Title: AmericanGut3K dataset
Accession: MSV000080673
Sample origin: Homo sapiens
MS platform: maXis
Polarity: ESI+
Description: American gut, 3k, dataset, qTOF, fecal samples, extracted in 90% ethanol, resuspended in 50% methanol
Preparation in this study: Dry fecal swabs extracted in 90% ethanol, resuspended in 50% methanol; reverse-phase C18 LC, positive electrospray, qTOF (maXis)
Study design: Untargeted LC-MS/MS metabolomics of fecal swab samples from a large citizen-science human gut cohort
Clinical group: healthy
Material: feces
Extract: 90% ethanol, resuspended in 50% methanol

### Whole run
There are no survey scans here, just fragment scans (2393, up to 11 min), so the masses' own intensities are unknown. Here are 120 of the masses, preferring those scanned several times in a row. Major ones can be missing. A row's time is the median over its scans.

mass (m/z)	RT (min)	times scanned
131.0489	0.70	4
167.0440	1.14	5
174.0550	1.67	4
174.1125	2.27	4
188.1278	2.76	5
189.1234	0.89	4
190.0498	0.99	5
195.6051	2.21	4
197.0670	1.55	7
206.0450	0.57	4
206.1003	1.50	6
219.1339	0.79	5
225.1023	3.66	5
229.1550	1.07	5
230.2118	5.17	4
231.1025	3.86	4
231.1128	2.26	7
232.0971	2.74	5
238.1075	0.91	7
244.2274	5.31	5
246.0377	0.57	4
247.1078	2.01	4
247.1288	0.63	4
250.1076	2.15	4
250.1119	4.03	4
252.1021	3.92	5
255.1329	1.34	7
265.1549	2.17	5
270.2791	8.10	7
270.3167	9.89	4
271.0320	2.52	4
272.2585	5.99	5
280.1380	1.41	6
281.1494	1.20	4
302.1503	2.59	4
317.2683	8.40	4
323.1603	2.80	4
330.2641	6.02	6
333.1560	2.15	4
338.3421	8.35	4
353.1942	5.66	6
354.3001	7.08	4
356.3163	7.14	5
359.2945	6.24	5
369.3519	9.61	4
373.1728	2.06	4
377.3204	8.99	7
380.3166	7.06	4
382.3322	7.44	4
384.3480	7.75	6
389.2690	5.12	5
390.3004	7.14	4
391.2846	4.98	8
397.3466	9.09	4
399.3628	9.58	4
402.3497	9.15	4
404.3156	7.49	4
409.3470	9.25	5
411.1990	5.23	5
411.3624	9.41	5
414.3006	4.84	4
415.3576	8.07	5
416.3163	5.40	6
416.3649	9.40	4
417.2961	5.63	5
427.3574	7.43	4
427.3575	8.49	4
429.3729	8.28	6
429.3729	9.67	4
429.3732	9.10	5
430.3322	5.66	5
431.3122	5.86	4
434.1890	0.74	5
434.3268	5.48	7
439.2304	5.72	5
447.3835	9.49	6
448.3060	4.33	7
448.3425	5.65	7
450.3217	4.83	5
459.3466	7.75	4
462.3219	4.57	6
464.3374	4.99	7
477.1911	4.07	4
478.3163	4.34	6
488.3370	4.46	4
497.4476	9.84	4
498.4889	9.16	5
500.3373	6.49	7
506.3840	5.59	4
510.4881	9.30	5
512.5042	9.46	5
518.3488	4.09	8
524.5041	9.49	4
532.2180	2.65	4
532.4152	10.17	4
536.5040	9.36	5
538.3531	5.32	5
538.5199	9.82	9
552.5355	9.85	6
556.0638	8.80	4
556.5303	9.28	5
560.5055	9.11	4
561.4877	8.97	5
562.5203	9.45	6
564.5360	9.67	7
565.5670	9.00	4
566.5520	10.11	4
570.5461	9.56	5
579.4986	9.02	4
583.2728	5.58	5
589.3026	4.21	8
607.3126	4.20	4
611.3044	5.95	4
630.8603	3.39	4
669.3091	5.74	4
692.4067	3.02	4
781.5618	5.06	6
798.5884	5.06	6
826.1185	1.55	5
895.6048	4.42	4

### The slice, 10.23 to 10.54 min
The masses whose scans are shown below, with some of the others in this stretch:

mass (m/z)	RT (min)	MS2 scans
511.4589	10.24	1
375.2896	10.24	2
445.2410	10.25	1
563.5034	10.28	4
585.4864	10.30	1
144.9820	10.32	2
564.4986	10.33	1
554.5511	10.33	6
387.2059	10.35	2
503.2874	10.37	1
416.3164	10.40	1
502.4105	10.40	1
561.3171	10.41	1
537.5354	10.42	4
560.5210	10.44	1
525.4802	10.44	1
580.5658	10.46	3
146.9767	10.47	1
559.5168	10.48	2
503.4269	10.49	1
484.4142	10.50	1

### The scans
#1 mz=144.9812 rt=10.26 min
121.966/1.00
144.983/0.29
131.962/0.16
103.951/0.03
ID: Likely inorganic or metal-containing ion. (p = 0.80)

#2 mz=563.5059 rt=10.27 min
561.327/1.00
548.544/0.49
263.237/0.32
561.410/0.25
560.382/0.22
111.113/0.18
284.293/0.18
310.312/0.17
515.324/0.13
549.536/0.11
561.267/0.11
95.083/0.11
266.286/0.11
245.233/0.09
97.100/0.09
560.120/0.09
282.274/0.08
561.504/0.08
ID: Tentative composition C36H67O4+. This scan alone may not settle the call. Some main peaks are unassigned, so the spectrum may be mixed.

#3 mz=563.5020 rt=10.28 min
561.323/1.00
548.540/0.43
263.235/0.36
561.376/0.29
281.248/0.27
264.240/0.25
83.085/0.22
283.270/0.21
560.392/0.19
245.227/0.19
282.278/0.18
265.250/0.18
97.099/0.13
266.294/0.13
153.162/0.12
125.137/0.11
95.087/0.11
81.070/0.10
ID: The ion is C36H67O4+. This scan alone may not settle the call. Some main peaks are unassigned, so the spectrum may be mixed.

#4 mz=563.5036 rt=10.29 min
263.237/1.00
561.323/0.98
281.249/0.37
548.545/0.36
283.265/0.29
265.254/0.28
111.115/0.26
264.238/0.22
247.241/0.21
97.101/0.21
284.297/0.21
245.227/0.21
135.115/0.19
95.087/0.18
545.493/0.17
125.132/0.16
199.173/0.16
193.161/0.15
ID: The ion is C36H67O4+.

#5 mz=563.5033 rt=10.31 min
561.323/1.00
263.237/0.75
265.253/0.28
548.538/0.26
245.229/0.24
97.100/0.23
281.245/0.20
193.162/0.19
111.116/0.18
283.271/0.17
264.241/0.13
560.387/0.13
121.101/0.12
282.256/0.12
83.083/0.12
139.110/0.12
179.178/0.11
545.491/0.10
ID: The ion is C36H67O4+. This scan alone may not settle the call.

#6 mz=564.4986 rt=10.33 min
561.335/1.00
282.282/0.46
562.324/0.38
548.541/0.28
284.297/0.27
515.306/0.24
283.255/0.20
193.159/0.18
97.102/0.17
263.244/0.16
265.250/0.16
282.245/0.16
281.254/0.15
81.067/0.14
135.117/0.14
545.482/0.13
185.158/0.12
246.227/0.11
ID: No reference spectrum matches. No formula scored well. Fragments with one fitting formula: 135.117 C10H15+.

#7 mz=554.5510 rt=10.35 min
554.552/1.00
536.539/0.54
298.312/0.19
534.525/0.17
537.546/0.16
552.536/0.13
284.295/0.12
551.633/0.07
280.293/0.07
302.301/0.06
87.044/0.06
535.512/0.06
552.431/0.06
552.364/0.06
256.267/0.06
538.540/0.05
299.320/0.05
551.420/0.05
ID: The ion is C35H72NO3+.

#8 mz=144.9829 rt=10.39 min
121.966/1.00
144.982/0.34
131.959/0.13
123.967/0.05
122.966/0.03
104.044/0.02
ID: Likely inorganic or metal-containing ion. (p = 0.80)

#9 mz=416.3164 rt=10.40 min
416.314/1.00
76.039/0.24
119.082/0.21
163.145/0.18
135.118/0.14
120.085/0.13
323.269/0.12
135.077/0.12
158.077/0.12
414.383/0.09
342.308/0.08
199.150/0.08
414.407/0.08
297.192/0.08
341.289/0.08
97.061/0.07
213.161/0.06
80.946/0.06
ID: Likely formula C26H41NO3 ([M+H]+, ion C26H42NO3+).

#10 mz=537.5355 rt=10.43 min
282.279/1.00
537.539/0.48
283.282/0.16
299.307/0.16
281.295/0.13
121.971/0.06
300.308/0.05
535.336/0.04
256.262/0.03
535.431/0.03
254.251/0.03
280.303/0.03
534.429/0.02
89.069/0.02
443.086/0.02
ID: Tentatively N-[2-(hexadecanoylamino)ethyl]hexadecanamide, CCCCCCCCCCCCCCCC(=O)NCCNC(=O)CCCCCCCCCCCCCCC or a related isomer (C34H68N2O2, [M+H]+). (p = 0.59). Class: Fatty Acyls. This scan alone may not settle the call.
Assigned peaks: 537.539: precursor; 282.279: C18H36NO+; 281.295: C18H37N2+

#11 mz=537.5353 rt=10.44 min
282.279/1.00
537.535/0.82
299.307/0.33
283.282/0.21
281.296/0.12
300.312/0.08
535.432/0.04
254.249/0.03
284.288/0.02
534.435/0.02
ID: Likely formula C34H68N2O2 ([M+H]+, ion C34H69N2O2+). This scan alone may not settle the call. (p = 0.93).
Possible structures for C34H68N2O2 [M+H]+ (probability): N-[2-(hexadecanoylamino)ethyl]hexadecanamide, CCCCCCCCCCCCCCCC(=O)NCCNC(=O)CCCCCCCCCCCCCCC, p=0.45; other, p=0.55
Assigned peaks: 537.535: precursor; 282.279: C18H36NO+

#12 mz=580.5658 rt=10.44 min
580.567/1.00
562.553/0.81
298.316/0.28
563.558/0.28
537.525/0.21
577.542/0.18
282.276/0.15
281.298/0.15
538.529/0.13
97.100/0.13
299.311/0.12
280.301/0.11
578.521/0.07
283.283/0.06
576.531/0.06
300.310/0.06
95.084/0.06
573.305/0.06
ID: Likely formula C37H73NO3 ([M+H]+, ion C37H74NO3+).

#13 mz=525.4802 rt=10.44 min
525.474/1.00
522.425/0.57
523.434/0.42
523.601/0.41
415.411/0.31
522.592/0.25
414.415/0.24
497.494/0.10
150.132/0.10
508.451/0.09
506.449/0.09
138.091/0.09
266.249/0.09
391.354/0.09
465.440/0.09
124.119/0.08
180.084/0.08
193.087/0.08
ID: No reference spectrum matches. No formula scored well. Mass differences fit NH3 to 508.451. Fragments with one fitting formula: 138.091 C8H12NO+.

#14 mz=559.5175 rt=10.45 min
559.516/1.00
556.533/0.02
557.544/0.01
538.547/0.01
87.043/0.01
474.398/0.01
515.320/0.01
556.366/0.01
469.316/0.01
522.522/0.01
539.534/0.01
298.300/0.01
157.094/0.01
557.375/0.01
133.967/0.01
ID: Comes out with scan 10, and the two masses fit one molecule, C34H68N2O2, as [M+H]+ there and [M+Na]+ here. The ion is then C34H68N2NaO2+.

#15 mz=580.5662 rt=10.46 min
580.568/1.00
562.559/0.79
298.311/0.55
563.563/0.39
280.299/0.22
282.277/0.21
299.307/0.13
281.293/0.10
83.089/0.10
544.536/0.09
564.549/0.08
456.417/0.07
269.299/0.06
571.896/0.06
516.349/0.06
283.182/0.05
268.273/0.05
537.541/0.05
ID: The ion is C37H74NO3+.

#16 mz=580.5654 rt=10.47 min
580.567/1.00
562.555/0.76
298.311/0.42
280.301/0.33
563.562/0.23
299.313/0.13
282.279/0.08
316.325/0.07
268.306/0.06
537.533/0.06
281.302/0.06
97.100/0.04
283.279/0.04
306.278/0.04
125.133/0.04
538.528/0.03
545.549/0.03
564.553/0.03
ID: Likely the lipid Cer 37:1;O2 (C37H73NO3, [M+H]+). This scan alone may not settle the call. (p = 0.79).
Assigned peaks: 580.567: precursor; 562.555: C37H72NO2+ (H2O lost); 306.278: C20H36NO+; 298.311: C19H40NO+; 282.279: C18H36NO+; 125.133: C9H17+

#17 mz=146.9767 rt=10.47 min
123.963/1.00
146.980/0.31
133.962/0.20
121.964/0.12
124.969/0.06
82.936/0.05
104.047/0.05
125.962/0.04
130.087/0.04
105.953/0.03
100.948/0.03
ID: Likely inorganic or metal-containing ion. (p = 0.80)

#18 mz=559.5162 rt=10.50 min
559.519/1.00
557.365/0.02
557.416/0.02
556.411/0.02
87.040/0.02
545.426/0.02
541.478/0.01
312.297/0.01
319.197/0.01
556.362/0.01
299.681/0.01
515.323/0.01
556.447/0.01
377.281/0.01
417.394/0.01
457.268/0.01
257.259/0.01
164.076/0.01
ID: Appears at about the same time as scan 10, and the two masses fit one molecule, C34H68N2O2, as [M+H]+ there and [M+Na]+ here. So this ion is probably C34H68N2NaO2+.

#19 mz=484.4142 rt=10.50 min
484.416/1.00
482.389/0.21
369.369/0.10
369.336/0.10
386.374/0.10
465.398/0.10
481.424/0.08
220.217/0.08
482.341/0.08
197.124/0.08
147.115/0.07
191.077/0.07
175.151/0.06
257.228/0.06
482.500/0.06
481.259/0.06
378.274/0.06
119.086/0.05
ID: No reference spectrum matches. No formula scored well. Fragments with one fitting formula: 119.086 C9H11+.

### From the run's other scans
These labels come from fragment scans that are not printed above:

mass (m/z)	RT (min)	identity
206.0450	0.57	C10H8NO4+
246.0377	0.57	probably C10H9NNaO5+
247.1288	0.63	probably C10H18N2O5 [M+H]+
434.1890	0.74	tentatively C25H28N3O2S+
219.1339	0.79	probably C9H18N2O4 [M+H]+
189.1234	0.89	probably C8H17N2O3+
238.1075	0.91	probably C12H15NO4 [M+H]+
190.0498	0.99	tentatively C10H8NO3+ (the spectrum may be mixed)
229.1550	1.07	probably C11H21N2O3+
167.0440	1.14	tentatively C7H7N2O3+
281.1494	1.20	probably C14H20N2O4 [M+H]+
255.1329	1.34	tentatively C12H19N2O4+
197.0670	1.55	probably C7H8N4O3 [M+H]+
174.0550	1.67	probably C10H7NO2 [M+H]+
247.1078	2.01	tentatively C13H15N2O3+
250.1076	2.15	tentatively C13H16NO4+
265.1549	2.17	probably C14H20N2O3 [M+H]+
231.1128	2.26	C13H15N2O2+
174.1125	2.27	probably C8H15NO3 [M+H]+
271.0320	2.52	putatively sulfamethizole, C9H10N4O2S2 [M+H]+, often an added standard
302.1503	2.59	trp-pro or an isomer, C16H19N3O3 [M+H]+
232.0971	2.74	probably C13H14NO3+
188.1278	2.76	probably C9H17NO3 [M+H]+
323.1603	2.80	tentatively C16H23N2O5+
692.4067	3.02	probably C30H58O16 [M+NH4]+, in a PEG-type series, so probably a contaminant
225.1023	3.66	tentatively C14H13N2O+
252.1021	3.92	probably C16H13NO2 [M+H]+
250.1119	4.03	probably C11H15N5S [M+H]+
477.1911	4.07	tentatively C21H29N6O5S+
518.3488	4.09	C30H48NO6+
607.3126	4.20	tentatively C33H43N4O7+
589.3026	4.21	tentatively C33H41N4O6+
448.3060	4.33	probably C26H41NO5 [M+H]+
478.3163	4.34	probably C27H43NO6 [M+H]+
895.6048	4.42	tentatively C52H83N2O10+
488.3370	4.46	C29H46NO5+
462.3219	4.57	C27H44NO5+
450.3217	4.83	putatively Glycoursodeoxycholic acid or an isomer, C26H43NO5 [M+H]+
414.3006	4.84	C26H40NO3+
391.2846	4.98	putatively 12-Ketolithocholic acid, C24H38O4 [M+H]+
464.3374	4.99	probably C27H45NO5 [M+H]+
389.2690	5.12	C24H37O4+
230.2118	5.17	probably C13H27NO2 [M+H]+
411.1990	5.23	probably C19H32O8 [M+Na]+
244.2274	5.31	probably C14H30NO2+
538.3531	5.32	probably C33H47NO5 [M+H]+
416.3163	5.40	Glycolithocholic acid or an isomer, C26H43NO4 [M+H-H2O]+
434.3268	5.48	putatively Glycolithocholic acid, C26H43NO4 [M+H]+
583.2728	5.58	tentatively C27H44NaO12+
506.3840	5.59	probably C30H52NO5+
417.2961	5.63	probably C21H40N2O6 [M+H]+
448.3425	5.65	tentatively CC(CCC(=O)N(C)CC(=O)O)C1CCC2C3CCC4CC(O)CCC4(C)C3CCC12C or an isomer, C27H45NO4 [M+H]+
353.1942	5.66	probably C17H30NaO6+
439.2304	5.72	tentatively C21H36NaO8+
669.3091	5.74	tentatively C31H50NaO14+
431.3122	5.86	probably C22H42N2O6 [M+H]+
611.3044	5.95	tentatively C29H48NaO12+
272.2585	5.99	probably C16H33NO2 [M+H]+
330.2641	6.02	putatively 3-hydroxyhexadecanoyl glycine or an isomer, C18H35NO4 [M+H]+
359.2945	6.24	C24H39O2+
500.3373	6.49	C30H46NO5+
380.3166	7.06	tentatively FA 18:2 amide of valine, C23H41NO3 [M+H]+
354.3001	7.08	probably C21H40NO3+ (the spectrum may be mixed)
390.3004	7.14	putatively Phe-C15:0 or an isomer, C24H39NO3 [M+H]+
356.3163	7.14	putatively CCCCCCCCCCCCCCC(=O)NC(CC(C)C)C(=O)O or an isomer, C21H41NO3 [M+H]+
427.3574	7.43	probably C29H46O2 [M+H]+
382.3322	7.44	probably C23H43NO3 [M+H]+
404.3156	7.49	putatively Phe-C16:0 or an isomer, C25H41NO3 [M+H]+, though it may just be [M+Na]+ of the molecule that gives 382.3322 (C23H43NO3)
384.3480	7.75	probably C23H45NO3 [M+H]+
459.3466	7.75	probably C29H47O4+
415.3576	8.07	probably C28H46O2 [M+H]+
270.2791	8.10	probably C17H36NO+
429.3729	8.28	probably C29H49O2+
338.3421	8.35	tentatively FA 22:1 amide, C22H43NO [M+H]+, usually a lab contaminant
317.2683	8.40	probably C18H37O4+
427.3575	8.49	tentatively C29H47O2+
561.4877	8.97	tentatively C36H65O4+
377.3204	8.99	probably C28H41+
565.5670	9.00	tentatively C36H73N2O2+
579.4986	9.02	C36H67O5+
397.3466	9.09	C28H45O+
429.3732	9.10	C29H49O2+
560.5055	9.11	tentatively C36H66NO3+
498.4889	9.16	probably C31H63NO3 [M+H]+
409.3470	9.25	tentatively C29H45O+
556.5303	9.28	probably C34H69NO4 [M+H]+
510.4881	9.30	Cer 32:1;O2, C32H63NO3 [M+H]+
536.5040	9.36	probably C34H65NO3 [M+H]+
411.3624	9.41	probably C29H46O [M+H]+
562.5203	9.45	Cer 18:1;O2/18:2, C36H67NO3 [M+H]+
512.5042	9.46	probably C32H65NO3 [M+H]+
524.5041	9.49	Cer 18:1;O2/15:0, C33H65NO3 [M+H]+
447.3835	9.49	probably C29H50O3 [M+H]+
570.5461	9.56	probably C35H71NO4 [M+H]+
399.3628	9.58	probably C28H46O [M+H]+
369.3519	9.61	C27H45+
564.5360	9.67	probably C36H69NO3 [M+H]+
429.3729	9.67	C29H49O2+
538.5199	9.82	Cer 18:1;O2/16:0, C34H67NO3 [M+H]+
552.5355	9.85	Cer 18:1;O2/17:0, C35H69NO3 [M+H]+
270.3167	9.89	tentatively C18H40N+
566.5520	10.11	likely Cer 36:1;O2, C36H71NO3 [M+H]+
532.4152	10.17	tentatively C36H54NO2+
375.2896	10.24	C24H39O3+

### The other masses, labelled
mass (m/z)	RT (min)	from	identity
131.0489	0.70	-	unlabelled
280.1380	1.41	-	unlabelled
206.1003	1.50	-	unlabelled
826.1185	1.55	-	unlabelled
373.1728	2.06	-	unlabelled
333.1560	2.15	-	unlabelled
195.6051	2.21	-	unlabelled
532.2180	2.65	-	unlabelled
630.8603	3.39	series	probably an ethoxylated polymer, one of a series with steps of C2H4O
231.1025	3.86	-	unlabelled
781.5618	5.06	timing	probably [2M+H]+ of the molecule that gives 391.2846 (putatively 12-Ketolithocholic acid)
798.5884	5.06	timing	probably [2M+NH4]+ of the molecule that gives 391.2846 (putatively 12-Ketolithocholic acid)
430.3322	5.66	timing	probably [M+H-H2O]+ of the molecule that gives 448.3425 (C27H45NO4)
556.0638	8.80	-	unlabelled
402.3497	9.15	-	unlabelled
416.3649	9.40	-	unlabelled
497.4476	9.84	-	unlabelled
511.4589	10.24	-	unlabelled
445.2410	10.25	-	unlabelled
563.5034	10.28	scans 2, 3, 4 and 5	tentatively C36H67O4+ (the spectrum may be mixed)
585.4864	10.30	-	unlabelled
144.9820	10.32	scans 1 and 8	probably an inorganic or metal-containing ion
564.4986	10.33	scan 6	unlabelled
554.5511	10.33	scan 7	probably C35H72NO3+
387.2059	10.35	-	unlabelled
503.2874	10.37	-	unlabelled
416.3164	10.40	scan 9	probably C26H41NO3 [M+H]+
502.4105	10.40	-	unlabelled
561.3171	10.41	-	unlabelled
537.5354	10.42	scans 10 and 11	tentatively N-[2-(hexadecanoylamino)ethyl]hexadecanamide or an isomer, C34H68N2O2 [M+H]+, usually a lab contaminant
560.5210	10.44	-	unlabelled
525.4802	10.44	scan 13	unlabelled
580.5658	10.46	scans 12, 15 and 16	likely Cer 37:1;O2, C37H73NO3 [M+H]+
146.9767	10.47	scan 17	probably an inorganic or metal-containing ion
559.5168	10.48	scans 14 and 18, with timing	probably [M+Na]+ of the molecule that gives 537.5354 (tentatively N-[2-(hexadecanoylamino)ethyl]hexadecanamide or an isomer), usually a lab contaminant
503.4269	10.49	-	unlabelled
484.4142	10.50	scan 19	unlabelled

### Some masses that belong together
- At 4.98 min, 3 masses probably come from one molecule, putatively 12-Ketolithocholic acid (C24H38O4): 391.2846 [M+H]+, 781.5618 [2M+H]+ and 798.5884 [2M+NH4]+.
- At 5.65 min, 2 masses probably come from one molecule, tentatively CC(CCC(=O)N(C)CC(=O)O)C1CCC2C3CCC4CC(O)CCC4(C)C3CCC12C or an isomer (C27H45NO4): 448.3425 [M+H]+ and 430.3322 [M+H-H2O]+.
- At 10.42 min, 2 masses probably come from one molecule, tentatively N-[2-(hexadecanoylamino)ethyl]hexadecanamide or an isomer (C34H68N2O2), usually a lab contaminant: 537.5354 [M+H]+ and 559.5168 [M+Na]+.